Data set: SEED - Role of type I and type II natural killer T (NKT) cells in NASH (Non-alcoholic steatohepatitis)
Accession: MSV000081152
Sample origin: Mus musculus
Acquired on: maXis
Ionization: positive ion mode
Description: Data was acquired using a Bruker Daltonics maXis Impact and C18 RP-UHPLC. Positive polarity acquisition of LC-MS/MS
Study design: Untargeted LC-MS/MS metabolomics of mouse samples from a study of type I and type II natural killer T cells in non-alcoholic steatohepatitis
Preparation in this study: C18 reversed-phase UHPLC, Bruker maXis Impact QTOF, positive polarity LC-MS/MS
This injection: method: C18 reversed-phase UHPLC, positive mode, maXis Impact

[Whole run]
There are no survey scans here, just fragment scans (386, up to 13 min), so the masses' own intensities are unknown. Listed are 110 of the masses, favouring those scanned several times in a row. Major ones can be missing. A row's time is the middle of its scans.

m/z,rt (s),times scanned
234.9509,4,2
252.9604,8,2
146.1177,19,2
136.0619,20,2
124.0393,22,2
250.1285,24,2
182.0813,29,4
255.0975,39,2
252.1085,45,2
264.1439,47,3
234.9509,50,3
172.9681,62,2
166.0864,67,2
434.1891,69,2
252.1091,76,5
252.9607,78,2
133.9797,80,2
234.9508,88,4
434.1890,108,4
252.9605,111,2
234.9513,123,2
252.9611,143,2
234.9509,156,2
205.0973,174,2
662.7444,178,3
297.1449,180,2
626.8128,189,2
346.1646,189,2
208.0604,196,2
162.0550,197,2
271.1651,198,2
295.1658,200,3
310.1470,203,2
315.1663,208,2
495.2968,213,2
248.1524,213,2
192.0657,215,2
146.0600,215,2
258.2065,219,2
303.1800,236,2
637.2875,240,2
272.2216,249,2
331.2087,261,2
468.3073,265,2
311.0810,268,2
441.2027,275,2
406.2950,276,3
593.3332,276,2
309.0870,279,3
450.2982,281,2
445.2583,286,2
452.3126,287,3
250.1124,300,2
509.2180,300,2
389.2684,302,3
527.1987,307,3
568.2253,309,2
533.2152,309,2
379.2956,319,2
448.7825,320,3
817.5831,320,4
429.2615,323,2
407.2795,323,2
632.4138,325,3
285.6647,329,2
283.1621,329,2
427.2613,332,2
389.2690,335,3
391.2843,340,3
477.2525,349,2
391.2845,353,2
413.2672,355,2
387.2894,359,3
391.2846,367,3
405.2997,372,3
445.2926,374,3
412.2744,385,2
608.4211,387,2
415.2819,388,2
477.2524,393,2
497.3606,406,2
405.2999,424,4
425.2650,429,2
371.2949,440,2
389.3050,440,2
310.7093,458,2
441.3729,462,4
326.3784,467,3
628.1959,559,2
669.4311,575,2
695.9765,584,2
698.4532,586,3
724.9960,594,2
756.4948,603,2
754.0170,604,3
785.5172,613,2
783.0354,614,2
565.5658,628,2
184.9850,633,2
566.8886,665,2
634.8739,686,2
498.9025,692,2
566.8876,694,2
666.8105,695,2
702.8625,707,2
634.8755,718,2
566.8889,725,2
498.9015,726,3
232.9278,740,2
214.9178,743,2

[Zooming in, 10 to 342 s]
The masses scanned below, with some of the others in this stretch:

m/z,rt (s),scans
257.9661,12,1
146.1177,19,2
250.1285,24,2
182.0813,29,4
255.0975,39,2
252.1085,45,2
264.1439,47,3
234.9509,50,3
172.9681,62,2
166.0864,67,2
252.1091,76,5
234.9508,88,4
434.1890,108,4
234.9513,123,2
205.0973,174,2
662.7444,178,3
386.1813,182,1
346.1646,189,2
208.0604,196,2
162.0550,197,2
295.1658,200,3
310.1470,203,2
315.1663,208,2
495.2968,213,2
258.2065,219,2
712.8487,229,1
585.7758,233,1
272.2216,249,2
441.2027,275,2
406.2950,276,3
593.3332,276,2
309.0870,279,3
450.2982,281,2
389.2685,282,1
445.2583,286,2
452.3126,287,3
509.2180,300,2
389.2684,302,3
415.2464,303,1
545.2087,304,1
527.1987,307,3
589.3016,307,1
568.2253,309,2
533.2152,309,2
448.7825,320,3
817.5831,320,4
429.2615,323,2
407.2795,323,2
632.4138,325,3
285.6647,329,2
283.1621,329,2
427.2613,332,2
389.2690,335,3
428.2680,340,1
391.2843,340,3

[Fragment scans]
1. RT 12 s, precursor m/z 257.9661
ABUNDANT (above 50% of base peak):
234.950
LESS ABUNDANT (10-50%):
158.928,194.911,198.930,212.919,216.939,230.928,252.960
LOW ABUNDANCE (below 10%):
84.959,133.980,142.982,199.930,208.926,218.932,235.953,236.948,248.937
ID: Likely inorganic or metal-containing ion. Estimated probability 0.80.

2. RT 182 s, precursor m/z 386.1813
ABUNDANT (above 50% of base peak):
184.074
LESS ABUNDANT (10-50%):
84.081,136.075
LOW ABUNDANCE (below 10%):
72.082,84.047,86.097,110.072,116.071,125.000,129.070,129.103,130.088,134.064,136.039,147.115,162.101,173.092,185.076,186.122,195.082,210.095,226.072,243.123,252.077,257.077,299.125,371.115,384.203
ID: Low-mass fragments fit 129.103 C6H13N2O+, 116.071 C5H10NO2+, 110.072 C5H8N3+, 86.097 C5H12N+, 84.081 C5H10N+. No confident formula. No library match.

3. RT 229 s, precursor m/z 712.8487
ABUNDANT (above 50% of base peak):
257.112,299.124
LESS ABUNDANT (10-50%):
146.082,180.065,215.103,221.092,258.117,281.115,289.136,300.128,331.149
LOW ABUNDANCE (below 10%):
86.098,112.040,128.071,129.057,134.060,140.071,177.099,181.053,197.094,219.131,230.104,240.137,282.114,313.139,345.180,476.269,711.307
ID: Low-mass fragments fit 146.082 C6H12NO3+, 140.071 C7H10NO2+, 128.071 C6H10NO2+. No confident formula. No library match.

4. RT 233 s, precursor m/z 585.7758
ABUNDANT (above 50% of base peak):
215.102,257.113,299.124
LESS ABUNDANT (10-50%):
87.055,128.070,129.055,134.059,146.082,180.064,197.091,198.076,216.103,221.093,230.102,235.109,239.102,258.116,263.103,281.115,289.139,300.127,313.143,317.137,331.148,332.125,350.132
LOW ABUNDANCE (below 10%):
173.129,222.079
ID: Low-mass fragments fit 173.129 C8H17N2O2+, 146.082 C6H12NO3+, 129.055 C6H9O3+, 87.055 C3H7N2O+. No confident formula. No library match.

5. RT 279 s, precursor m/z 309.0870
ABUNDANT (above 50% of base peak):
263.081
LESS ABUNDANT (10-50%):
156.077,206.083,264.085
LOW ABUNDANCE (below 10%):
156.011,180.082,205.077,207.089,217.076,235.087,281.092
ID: [M+H]+ of C17H12N2O4, probably Flazin, O=C(O)c1cc2c([nH]c3ccccc32)c(-c2ccc(CO)o2)n1. Estimated probability 0.80.
Chance of each structure for C17H12N2O4 [M+H]+:
- Flazin, O=C(O)c1cc2c([nH]c3ccccc32)c(-c2ccc(CO)o2)n1 (80%)
- other (20%)
Fragment ions:
- 281.092 C16H13N2O3+
- 263.081 C16H11N2O2+
- 235.087 C15H11N2O+
- 205.077 C14H9N2+

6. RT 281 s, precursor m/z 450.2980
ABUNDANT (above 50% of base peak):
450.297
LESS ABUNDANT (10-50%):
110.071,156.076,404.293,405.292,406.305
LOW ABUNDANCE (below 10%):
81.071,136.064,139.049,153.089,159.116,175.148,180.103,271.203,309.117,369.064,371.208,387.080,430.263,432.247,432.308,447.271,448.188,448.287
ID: C24H40N3O5+; most likely C24H39N3O5 as [M+H]+. No structure assigned. Estimated probability 0.77.
Fragment ions:
- 450.297 C24H40N3O5+ (precursor)
- 404.293 C23H38N3O3+
- 271.203 C14H27N2O3+
- 180.103 C10H14NO2+
- 175.148 C13H19+
- 159.116 C12H15+
- 156.076 C6H10N3O2+
- 139.049 C6H7N2O2+
- 136.064 C7H8N2O+•
- 110.071 C5H8N3+
- 81.071 C6H9+

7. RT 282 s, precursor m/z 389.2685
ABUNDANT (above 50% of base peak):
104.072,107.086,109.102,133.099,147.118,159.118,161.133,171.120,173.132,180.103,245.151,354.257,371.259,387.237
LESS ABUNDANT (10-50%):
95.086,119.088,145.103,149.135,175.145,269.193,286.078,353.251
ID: The ion is C24H37O4+.

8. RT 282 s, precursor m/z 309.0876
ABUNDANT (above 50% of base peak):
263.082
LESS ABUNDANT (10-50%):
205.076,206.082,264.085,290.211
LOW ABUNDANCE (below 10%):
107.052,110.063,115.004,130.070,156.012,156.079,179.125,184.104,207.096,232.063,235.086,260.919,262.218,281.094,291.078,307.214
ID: Ion formula probably C17H13N2O4+. Estimated probability 0.62.
Chance of each structure for C17H12N2O4 [M+H]+:
- Flazin, O=C(O)c1cc2c([nH]c3ccccc32)c(-c2ccc(CO)o2)n1 (40%)
- other (60%)
Fragment ions:
- 291.078 C17H11N2O3+
- 263.082 C16H11N2O2+
- 205.076 C14H9N2+

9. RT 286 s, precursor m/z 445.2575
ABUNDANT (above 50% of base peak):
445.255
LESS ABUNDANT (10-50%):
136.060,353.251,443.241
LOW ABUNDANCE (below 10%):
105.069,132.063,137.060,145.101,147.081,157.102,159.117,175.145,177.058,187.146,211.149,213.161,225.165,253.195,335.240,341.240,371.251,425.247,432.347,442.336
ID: Ion formula probably C24H38NaO6+. A better scan would help confirm this.

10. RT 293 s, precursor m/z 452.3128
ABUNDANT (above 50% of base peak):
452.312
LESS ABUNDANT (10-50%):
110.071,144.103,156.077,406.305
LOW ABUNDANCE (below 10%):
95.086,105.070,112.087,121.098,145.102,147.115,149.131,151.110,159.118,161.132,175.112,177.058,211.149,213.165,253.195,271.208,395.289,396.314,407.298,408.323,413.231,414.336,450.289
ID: C24H42N3O5+; most likely C24H41N3O5 as [M+H]+. No structure assigned. Estimated probability 0.87. Likely class: Carboxylic acids and derivatives. A better scan would help confirm this.
Chance of each structure for C24H41N3O5 [M+H]+:
- O=C(O)CCCCCCCCCCCCCCCCC(=O)NC(Cc1cnc[nH]1)C(=O)O (in silico) (10%)
- O=C(CCCCCCCC1OC1CCCCCCCCO)NC(Cc1cnc[nH]1)C(=O)O (in silico) (3%)
- other (87%)
Fragment ions:
- 452.312 C24H42N3O5+ (precursor)
- 408.323 C23H42N3O3+
- 406.305 C23H40N3O3+
- 395.289 C22H39N2O4+
- 213.165 C16H21+
- 211.149 C16H19+
- 177.058 C13H7N+•
- 175.112 C12H15O+
- 161.132 C12H17+
- 159.118 C12H15+
- 156.077 C6H10N3O2+
- 151.110 C8H13N3+•
- 145.102 C11H13+
- 144.103 C7H14NO2+
- 112.087 C5H10N3+
- 110.071 C5H8N3+
- 105.070 C8H9+
- 95.086 C7H11+

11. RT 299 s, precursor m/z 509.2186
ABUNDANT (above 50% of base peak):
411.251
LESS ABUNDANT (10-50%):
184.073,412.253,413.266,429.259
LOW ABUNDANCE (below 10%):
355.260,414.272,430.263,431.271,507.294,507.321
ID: C24H38NaO8S+; most likely C24H38O8S as [M+Na]+. No structure assigned. A better scan would help confirm this. Estimated probability 0.73.
Fragment ions:
- 413.266 C24H38NaO4+
- 411.251 C24H36NaO4+
- 355.260 C22H36NaO2+

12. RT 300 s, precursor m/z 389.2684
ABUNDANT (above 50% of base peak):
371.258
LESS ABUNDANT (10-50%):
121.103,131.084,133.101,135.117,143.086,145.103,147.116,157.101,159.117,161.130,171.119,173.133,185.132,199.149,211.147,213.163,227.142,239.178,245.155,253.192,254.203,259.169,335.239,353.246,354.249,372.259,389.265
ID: C24H37O4+; most likely C24H40O6 as [M+H-2H2O]+. No structure assigned. Estimated probability 0.80.
Chance of each structure:
- 3beta,7alpha,12alpha-Trihydroxychol-5-en-24-oic Acid, CC(CCC(=O)O)C1CCC2C3C(O)C=C4CC(O)CCC4(C)C3CC(O)C12C as [M+H-H2O]+ (11%)
- CC(CCC(=O)O)C1CCC2C3C(O)C(O)C4CC(O)CCC4(C)C3CC(O)C12C as [M+H-2H2O]+ (5%)
- CC(CCC(=O)O)C1CCC2C3C(=O)C(O)C4CC(O)CCC4(C)C3CCC12C as [M+H-H2O]+ (4%)
- other (80%)
Fragment ions:
- 389.265 C24H37O4+ (precursor)
- 371.258 C24H35O3+
- 335.239 C24H31O+
- 259.169 C17H23O2+
- 254.203 C19H26+•
- 245.155 C16H21O2+
- 213.163 C16H21+
- 211.147 C16H19+
- 199.149 C15H19+
- 185.132 C14H17+
- 173.133 C13H17+
- 159.117 C12H15+
- 157.101 C12H13+
- 147.116 C11H15+
- 143.086 C11H11+
- 135.117 C10H15+
- 133.101 C10H13+

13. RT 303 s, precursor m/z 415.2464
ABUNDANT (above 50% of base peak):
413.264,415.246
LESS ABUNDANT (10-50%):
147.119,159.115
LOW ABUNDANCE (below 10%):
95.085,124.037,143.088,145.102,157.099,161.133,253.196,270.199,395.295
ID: Ion formula probably C23H36NaO5+. A better scan would help confirm this.

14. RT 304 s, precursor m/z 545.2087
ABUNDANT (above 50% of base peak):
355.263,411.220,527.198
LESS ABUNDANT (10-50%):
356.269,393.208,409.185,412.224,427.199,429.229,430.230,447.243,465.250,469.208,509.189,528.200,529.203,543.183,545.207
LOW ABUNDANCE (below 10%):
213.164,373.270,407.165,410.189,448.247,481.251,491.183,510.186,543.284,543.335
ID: Precursor loses H2O to 527.198, 2 H2O to 509.189. No confident formula. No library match.

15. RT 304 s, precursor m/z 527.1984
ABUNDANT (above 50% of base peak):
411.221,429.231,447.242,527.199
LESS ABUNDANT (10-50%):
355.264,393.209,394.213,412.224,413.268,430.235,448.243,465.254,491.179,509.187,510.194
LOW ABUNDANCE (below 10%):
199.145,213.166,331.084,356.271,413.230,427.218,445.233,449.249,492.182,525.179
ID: Precursor loses H2O to 509.187, 2 H2O to 491.179, SO3 to 447.242. No confident formula. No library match.

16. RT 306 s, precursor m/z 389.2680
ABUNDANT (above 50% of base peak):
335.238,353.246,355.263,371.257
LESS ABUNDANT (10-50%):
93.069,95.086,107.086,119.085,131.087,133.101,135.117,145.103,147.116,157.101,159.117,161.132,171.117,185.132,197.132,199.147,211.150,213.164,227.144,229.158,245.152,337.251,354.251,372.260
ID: The ion is C24H37O4+. Estimated probability 1.00.
Fragment ions:
- 371.257 C24H35O3+
- 335.238 C24H31O+
- 229.158 C16H21O+
- 227.144 C16H19O+
- 213.164 C16H21+
- 199.147 C15H19+
- 197.132 C15H17+
- 185.132 C14H17+
- 171.117 C13H15+
- 161.132 C12H17+
- 159.117 C12H15+
- 157.101 C12H13+
- 147.116 C11H15+
- 135.117 C10H15+
- 133.101 C10H13+
- 119.085 C9H11+
- 107.086 C8H11+
- 95.086 C7H11+

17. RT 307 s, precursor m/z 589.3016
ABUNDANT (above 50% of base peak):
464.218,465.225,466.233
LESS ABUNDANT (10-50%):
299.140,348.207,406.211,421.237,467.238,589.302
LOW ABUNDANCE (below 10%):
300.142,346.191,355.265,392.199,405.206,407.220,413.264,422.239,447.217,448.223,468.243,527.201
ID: C33H41N4O6+; most likely C33H40N4O6 as [M+H]+. No structure assigned. Estimated probability 0.86. Likely class: Tetrapyrroles and derivatives.
Chance of each structure for C33H40N4O6 [M+H]+:
- CC=C1C(=CC2=NC(=Cc3[nH]c(CC4NC(=O)C(CC)=C4C)c(C)c3CCC(=O)O)C(CCC(=O)O)=C2C)NC(=O)C1C (in silico) (13%)
- other (87%)
Fragment ions:
- 589.302 C33H41N4O6+ (precursor)
- 466.233 C26H32N3O5+
- 465.225 C26H31N3O5+•
- 464.218 C26H30N3O5+
- 447.217 C28H31O5+
- 406.211 C24H28N3O3+
- 405.206 C26H29O4+
- 355.265 C24H35O2+
- 348.207 C22H26N3O+
- 346.191 C22H24N3O+
- 299.140 C17H19N2O3+

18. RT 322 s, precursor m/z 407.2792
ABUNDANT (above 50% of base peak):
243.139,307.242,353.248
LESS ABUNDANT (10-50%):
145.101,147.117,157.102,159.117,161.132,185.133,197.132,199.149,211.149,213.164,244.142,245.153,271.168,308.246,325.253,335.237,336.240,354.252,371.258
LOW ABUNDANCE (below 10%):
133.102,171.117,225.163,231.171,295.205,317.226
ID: [M+H]+, C24H38O5, CC(CCC(=O)O)C1CCC2C3C(O)CC4CC(O)CCC4(C)C3CC(=O)C12C, 3-alpha-7-beta-12-keto [level 2]. (Steroids and steroid derivatives).
Fragment ions:
- 371.258 C24H35O3+
- 353.248 C24H33O2+
- 335.237 C24H31O+
- 325.253 C23H33O+
- 317.226 C24H29+
- 307.242 C23H31+
- 295.205 C21H27O+
- 245.153 C16H21O2+
- 213.164 C16H21+
- 211.149 C16H19+
- 199.149 C15H19+
- 197.132 C15H17+
- 185.133 C14H17+
- 171.117 C13H15+
- 161.132 C12H17+
- 159.117 C12H15+
- 157.102 C12H13+
- 147.117 C11H15+
- 145.101 C11H13+
- 133.102 C10H13+

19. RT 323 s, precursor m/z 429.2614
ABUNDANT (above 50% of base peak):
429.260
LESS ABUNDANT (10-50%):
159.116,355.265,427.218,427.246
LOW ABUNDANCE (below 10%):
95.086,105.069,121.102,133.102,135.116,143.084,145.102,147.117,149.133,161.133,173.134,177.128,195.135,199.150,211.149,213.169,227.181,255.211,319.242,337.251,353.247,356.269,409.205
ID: Comes out with scan 18, and together they fit one molecule, C24H38O5, as [M+H]+ there and [M+Na]+ here. The ion is then C24H38NaO5+.
Chance of each structure for C24H38O5 [M+Na]+:
- 3beta,7alpha,12alpha-Trihydroxychol-5-en-24-oic Acid, CC(CCC(=O)O)C1CCC2C3C(O)C=C4CC(O)CCC4(C)C3CC(O)C12C (24%)
- CC1CC(=O)C(C)(CCC(=O)O)C2CCC3(C)C(C(C)CCC(=O)O)CCC3C12 (3%)
- other (73%)
Fragment ions:
- 429.260 C24H38NaO5+ (precursor)
- 355.265 C24H35O2+
- 337.251 C22H34NaO+
- 255.211 C19H27+
- 211.149 C16H19+
- 195.135 C10H20NaO2+
- 177.128 C12H17O+
- 161.133 C12H17+
- 149.133 C11H17+
- 147.117 C11H15+
- 145.102 C11H13+
- 133.102 C10H13+
- 121.102 C9H13+
- 95.086 C7H11+

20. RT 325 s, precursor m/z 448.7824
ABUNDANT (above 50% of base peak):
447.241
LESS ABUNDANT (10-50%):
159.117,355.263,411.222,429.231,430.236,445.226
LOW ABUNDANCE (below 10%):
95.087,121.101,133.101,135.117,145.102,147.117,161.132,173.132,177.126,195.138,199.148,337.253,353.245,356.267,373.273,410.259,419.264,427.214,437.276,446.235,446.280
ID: Low-mass fragments fit 161.132 C12H17+, 159.117 C12H15+, 147.117 C11H15+, 135.117 C10H15+, 133.101 C10H13+. No confident formula. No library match.

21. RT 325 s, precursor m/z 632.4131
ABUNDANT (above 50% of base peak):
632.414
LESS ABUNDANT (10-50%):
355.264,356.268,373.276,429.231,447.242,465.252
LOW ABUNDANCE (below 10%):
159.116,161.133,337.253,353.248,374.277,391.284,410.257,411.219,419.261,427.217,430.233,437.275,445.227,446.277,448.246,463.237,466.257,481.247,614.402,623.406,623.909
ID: Low-mass fragments fit 161.133 C12H17+. No confident formula. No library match.

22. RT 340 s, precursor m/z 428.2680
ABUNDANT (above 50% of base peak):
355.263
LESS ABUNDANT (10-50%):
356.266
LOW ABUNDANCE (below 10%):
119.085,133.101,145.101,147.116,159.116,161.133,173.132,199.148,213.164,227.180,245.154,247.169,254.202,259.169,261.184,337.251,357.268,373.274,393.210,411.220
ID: Low-mass fragments fit 159.116 C12H15+, 147.116 C11H15+, 145.101 C11H13+. No confident formula. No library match.

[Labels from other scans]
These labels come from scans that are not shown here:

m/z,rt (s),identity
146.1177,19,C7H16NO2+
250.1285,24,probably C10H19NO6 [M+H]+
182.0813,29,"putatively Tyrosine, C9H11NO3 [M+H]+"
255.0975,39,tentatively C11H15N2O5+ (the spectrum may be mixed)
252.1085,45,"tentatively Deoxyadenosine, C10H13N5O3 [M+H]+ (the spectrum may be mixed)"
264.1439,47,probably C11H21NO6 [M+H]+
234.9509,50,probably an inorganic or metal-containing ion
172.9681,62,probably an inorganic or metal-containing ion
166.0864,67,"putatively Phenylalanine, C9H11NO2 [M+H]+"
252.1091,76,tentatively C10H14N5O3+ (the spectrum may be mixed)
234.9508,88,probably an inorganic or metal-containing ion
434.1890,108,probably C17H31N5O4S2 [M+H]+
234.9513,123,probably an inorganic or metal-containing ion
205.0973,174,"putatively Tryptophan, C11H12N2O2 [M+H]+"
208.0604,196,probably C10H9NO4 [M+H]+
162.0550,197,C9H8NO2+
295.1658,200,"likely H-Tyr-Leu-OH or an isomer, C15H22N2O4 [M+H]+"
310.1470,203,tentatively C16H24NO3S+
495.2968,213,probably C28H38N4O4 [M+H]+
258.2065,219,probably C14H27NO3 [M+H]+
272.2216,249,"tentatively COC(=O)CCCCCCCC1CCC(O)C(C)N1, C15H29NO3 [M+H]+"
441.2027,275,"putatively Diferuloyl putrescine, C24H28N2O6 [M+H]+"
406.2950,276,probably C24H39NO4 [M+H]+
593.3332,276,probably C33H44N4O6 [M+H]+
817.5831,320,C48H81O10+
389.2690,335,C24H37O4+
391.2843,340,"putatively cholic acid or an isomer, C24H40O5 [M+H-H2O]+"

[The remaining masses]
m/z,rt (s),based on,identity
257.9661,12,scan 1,probably an inorganic or metal-containing ion
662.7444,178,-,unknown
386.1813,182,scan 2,unknown
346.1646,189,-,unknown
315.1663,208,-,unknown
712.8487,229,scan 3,unknown
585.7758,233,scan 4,unknown
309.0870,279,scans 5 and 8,"likely Flazin, C17H12N2O4 [M+H]+"
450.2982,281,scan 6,probably C24H39N3O5 [M+H]+
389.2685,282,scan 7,probably C24H37O4+
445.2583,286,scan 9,tentatively C24H38NaO6+
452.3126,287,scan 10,probably C24H41N3O5 [M+H]+
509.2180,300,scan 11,probably C24H38O8S [M+Na]+
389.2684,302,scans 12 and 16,probably C24H40O6 [M+H-2H2O]+
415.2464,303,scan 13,tentatively C23H36NaO5+
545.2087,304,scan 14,unknown
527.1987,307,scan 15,unknown
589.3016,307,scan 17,probably C33H40N4O6 [M+H]+
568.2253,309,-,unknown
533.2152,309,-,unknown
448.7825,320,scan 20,unknown
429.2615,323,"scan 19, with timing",probably [M+Na]+ of the molecule that gives 407.2795 (putatively 3-alpha-7-beta-12-keto)
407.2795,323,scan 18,"putatively 3-alpha-7-beta-12-keto, C24H38O5 [M+H]+"
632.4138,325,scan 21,unknown
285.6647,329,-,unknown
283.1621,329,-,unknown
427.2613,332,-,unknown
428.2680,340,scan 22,unknown

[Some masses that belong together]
- At 323 s, 2 masses probably come from one molecule, putatively 3-alpha-7-beta-12-keto (C24H38O5): 407.2795 [M+H]+ and 429.2615 [M+Na]+.